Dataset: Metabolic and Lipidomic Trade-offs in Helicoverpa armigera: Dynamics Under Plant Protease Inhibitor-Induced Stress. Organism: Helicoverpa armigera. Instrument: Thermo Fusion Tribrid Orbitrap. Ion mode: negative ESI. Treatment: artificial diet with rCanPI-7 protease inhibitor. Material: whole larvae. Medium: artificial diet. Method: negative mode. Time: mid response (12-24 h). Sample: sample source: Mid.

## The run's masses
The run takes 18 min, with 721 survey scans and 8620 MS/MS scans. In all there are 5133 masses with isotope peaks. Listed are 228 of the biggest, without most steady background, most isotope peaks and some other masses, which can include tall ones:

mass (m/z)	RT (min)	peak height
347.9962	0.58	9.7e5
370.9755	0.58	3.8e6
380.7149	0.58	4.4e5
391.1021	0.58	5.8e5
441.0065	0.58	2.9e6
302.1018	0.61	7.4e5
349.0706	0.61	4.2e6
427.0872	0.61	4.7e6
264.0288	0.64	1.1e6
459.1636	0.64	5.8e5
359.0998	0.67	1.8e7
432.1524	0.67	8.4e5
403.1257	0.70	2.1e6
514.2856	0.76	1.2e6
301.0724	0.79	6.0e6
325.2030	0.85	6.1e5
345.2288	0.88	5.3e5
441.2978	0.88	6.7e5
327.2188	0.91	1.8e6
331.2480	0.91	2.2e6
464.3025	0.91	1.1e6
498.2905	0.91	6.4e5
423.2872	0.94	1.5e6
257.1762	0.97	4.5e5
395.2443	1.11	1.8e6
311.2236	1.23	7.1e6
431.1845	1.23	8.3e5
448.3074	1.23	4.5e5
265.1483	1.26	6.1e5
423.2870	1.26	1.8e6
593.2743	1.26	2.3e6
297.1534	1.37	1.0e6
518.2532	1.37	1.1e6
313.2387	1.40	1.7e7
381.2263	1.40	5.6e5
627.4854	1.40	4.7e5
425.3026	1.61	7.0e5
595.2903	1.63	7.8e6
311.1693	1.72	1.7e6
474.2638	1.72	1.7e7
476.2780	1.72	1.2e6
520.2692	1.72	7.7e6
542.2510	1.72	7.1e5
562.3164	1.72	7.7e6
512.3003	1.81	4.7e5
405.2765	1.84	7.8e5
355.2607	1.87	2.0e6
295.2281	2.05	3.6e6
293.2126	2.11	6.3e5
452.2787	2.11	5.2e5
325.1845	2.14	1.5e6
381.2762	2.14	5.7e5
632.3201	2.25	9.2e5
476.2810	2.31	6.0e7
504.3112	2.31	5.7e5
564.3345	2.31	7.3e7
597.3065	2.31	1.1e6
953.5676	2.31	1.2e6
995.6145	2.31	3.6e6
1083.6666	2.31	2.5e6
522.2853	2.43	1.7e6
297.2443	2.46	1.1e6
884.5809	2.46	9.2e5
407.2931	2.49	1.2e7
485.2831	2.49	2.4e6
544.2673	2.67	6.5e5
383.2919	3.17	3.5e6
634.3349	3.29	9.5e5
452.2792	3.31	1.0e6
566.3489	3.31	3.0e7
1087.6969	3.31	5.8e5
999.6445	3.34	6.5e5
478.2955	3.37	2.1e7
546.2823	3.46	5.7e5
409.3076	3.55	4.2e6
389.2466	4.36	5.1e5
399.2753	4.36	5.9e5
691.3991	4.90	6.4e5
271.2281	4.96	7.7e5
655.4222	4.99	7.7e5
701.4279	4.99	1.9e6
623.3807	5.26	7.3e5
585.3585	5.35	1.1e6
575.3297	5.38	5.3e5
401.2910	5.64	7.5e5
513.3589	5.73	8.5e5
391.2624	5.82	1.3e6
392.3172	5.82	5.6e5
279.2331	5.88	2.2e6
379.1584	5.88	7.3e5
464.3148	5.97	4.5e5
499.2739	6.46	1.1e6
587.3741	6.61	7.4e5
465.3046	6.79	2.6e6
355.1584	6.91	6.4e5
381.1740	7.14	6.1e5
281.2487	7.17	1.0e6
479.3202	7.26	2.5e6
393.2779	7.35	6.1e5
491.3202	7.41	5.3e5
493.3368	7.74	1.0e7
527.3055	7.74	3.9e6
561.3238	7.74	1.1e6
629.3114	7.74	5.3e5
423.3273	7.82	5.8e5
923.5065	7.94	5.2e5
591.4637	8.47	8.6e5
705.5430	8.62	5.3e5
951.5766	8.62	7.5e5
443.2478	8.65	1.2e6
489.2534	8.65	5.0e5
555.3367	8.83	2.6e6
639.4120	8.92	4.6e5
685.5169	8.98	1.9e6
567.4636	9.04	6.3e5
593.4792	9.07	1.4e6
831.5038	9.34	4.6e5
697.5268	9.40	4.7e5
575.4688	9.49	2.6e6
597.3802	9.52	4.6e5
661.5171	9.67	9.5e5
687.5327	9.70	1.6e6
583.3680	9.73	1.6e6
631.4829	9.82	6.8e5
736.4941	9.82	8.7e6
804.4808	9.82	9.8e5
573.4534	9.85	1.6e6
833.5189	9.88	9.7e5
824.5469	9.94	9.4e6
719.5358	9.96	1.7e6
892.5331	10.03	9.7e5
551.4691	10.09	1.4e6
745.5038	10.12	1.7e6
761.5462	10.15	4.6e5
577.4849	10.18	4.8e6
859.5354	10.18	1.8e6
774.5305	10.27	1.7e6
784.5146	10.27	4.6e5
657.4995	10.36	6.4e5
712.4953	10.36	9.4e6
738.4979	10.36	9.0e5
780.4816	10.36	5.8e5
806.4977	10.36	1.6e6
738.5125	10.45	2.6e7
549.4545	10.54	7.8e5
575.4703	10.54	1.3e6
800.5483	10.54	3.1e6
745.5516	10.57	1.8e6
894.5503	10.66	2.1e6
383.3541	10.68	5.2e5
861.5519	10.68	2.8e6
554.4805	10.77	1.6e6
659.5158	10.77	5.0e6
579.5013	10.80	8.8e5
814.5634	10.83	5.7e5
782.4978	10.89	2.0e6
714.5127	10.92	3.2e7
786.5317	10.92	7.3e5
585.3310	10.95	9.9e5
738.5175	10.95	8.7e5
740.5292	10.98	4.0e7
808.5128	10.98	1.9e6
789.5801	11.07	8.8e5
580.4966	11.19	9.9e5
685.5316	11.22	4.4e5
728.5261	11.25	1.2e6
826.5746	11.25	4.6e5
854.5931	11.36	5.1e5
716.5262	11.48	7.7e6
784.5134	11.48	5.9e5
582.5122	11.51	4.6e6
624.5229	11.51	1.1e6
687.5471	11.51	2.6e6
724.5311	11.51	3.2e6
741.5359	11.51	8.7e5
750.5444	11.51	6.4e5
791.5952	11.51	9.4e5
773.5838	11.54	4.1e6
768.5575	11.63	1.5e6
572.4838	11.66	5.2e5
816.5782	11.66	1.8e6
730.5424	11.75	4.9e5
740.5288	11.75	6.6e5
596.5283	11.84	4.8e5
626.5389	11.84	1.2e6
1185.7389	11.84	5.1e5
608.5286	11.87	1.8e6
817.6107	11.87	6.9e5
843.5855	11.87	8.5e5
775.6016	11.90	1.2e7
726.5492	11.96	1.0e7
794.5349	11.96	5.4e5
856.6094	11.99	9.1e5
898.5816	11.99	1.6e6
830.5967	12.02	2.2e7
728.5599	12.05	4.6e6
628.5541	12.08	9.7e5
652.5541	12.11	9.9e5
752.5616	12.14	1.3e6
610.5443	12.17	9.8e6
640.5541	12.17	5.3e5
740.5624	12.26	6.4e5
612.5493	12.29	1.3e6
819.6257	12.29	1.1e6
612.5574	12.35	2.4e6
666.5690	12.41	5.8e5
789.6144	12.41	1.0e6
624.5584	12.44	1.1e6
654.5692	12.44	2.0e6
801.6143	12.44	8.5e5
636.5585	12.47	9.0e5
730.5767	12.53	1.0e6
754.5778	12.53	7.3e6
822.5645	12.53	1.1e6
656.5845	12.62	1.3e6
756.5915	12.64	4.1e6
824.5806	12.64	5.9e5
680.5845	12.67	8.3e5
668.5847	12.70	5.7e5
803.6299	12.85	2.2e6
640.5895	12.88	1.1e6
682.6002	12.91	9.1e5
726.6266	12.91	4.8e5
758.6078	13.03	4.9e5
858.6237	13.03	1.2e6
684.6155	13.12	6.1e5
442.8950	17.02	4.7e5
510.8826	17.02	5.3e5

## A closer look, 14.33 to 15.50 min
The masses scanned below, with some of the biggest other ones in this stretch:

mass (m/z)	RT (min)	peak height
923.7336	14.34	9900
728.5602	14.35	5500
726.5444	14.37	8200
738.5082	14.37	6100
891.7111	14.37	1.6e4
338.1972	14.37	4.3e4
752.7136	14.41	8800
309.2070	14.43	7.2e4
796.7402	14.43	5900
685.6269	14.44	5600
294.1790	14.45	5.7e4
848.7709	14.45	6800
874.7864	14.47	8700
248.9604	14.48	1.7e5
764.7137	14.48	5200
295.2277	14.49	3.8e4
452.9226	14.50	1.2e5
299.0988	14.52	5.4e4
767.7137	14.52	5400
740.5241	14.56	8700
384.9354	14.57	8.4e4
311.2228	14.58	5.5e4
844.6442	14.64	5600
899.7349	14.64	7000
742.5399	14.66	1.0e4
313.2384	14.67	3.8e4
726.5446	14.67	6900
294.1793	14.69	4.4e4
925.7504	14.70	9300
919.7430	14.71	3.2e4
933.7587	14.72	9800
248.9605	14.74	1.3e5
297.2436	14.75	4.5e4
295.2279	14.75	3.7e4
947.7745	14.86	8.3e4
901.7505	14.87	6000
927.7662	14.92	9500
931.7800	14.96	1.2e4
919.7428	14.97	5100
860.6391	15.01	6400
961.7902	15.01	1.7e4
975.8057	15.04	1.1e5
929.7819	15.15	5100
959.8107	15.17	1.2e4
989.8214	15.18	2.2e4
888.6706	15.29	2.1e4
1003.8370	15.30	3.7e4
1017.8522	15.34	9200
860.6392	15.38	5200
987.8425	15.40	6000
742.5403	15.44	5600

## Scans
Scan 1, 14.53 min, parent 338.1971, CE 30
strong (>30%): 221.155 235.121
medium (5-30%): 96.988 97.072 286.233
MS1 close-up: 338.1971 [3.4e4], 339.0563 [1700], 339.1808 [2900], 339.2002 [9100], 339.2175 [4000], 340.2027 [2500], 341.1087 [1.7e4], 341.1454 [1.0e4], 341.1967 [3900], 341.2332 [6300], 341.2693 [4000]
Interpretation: Best ion formula, uncertain: C18H28NO5-. A better scan would help confirm this.
Assigned peaks:
- 235.121 = C13H17NO3-•
- 221.155 = C14H21O2-

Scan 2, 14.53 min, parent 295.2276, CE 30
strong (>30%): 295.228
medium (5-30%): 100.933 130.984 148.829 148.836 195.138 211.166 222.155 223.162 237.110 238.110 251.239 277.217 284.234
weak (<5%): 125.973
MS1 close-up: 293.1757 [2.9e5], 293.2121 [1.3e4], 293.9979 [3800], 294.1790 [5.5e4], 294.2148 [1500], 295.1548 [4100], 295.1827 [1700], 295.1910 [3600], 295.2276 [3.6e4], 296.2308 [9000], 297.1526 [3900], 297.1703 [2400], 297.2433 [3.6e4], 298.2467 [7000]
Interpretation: Composition C18H31O3-; not identified further.

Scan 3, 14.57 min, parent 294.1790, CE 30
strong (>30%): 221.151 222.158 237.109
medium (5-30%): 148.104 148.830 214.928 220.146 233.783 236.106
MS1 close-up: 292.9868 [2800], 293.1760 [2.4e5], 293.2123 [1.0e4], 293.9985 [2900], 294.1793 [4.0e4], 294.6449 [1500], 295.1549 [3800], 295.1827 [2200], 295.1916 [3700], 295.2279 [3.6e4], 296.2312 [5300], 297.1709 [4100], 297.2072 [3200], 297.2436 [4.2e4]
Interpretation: Composition C17H25O4-; not identified further. The selected precursor is its M+1 isotope peak.

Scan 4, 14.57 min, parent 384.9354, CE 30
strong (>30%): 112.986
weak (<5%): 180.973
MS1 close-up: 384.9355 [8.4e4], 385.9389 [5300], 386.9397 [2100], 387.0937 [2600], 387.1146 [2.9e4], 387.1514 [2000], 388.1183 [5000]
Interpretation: Likely inorganic or metal-containing ion.

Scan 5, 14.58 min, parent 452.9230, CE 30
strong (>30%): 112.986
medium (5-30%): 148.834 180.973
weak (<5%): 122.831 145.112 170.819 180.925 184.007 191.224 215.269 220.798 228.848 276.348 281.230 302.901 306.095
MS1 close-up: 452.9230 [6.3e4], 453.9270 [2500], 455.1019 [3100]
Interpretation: Probably not a sample metabolite as such: salt cluster ion, C7H7O14Na6-.

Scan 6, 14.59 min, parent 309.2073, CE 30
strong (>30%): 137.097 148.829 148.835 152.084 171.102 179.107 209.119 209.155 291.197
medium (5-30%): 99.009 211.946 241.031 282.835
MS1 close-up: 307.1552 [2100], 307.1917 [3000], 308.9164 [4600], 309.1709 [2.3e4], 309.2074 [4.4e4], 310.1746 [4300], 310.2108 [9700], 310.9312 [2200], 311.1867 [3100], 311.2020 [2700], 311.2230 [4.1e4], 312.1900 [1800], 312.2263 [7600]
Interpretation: Composition C18H29O4-; not identified further. A better scan would help confirm this.
Assigned peaks:
- 291.197 = C18H27O3- (loss of H2O)
- 209.155 = C13H21O2-
- 209.119 = C12H17O3-
- 179.107 = C11H15O2-
- 171.102 = C9H15O3-
- 152.084 = C9H12O2-•
- 137.097 = C9H13O-
- 99.009 = C4H3O3-

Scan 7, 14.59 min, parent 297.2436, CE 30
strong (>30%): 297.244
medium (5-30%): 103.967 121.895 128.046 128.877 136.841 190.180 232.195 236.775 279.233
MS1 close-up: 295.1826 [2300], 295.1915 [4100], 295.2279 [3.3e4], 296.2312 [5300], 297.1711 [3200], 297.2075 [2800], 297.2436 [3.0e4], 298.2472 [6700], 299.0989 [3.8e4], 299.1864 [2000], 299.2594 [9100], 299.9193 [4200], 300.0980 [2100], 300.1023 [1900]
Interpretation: Best ion formula, uncertain: C18H33O3-.

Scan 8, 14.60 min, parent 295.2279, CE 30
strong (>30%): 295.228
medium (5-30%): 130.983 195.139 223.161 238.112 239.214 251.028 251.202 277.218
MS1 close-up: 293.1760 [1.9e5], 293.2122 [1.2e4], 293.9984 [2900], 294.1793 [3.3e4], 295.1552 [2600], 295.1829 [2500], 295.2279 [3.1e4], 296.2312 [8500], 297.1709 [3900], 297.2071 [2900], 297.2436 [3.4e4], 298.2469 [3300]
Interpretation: Composition C18H31O3-; not identified further.

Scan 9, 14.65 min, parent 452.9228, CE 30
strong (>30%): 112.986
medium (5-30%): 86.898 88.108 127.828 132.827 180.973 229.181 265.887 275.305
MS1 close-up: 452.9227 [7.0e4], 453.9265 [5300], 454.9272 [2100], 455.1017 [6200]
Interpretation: Likely inorganic or metal-containing ion.

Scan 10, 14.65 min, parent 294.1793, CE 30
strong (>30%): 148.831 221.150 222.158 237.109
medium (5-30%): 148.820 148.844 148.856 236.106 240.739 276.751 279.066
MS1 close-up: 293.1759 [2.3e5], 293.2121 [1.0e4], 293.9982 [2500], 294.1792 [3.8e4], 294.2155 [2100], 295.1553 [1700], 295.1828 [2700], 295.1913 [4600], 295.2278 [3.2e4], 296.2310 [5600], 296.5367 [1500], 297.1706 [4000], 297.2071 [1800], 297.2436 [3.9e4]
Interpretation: Composition C17H25O4-; not identified further. The selected precursor is its M+1 isotope peak.

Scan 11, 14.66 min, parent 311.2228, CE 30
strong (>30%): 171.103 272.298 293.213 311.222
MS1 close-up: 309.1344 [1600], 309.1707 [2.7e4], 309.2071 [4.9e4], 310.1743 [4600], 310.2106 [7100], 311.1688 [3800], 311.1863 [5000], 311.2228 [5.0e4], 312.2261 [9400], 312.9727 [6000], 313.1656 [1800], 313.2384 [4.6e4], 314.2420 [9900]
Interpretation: Tentatively the lipid FA 18:2;O2 (C18H32O4, [M-H]-).
Assigned peaks:
- 311.222 = C18H31O4- (precursor)
- 293.213 = C18H29O3- (loss of H2O)
- 171.103 = C9H15O3-

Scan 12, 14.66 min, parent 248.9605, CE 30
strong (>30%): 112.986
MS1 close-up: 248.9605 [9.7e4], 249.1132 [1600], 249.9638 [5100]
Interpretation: Likely inorganic or metal-containing ion. A better scan would help confirm this.

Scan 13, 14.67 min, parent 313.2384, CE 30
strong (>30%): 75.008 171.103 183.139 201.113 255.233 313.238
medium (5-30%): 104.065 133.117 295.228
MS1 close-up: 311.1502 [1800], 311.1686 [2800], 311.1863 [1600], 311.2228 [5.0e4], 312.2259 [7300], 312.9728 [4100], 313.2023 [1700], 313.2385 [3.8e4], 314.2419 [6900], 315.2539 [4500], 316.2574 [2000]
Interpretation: Probably FA 18:1;O2, C18H34O4, as [M-H]-.
Assigned peaks:
- 313.238 = C18H33O4- (precursor)
- 295.228 = C18H31O3- (loss of H2O)
- 255.233 = C16H31O2- (loss of C2H2O2)
- 201.113 = C10H17O4-
- 183.139 = C11H19O2-
- 171.103 = C9H15O3-
- 75.008 = C2H3O3-

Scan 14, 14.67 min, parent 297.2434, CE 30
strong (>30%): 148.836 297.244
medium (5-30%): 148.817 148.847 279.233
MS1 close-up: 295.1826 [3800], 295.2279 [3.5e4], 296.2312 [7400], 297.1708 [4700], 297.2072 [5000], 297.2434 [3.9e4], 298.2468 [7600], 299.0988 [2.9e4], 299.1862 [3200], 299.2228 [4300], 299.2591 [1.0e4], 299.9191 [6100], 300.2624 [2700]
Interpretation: Likely inorganic or metal-containing ion.

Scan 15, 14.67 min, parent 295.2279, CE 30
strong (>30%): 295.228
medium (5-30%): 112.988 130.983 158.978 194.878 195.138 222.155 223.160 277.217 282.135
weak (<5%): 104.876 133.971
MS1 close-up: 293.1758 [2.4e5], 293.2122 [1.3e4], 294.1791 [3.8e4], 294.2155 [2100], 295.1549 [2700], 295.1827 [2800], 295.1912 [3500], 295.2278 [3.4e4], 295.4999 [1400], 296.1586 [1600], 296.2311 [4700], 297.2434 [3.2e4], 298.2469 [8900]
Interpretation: Composition C18H31O3-; not identified further.

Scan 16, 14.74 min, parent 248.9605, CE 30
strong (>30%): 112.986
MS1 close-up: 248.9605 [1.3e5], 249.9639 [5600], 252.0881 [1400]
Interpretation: Likely inorganic or metal-containing ion.

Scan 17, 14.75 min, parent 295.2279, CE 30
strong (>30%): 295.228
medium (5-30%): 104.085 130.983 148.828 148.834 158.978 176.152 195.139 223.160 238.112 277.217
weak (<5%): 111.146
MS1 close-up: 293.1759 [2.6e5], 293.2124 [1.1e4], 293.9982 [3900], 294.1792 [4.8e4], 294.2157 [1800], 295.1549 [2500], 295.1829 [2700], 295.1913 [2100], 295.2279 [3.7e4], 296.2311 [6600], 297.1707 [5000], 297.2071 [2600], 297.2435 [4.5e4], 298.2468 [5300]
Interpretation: Composition C18H31O3-; not identified further.

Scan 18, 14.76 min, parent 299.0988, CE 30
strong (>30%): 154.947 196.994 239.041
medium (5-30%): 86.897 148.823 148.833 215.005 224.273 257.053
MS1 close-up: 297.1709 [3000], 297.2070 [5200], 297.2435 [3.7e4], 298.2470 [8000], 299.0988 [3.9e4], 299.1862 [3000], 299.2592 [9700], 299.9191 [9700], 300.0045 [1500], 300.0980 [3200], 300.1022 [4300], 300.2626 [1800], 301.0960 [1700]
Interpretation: Tentative formulas, best first: C14H20ClN2OS- 0.24.

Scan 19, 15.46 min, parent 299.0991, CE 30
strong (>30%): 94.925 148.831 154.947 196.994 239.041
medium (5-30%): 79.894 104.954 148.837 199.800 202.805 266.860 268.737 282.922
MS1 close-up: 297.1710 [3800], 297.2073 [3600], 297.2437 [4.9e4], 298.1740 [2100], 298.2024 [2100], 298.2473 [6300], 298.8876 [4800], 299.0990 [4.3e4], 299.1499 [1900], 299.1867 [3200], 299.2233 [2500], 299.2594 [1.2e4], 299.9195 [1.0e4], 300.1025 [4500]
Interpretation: Best ion formula, uncertain: C10H19O10-. A better scan would help confirm this. Much of the strong signal is not assigned to this ion.

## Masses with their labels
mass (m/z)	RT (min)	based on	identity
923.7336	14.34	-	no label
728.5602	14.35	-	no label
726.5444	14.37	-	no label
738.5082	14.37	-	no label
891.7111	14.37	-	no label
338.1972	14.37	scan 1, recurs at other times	tentatively C18H28NO5- (perhaps background, or a peak's tail)
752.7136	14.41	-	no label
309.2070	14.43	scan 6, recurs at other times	probably C18H29O4- (perhaps background, or a peak's tail)
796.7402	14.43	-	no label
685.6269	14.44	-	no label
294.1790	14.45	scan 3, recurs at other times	perhaps an isotope peak of C17H25O4- (perhaps background, or a peak's tail)
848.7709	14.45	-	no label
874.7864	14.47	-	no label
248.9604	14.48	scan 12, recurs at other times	probably an inorganic or metal-containing ion (perhaps background, or a peak's tail)
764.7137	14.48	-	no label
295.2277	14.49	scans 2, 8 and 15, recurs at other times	probably C18H31O3- (perhaps background, or a peak's tail)
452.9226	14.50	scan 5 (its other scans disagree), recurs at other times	probably a salt cluster ion (perhaps background, or a peak's tail)
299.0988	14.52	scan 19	tentatively C10H19O10- (the spectrum may be mixed)
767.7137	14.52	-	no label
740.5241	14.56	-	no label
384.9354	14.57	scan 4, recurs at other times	probably an inorganic or metal-containing ion (perhaps background, or a peak's tail)
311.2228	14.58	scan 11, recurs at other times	tentatively FA 18:2;O2, C18H32O4 [M-H]- (perhaps background, or a peak's tail)
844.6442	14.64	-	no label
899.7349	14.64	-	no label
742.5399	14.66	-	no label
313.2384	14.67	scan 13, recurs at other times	likely FA 18:1;O2, C18H34O4 [M-H]- (perhaps background, or a peak's tail)
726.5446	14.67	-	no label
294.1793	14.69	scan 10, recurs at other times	perhaps an isotope peak of C17H25O4- (perhaps background, or a peak's tail)
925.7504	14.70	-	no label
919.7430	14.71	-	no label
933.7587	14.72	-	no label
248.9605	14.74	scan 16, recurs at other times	probably an inorganic or metal-containing ion (perhaps background, or a peak's tail)
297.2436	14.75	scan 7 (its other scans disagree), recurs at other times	tentatively C18H33O3- (perhaps background, or a peak's tail)
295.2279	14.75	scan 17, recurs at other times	probably C18H31O3- (perhaps background, or a peak's tail)
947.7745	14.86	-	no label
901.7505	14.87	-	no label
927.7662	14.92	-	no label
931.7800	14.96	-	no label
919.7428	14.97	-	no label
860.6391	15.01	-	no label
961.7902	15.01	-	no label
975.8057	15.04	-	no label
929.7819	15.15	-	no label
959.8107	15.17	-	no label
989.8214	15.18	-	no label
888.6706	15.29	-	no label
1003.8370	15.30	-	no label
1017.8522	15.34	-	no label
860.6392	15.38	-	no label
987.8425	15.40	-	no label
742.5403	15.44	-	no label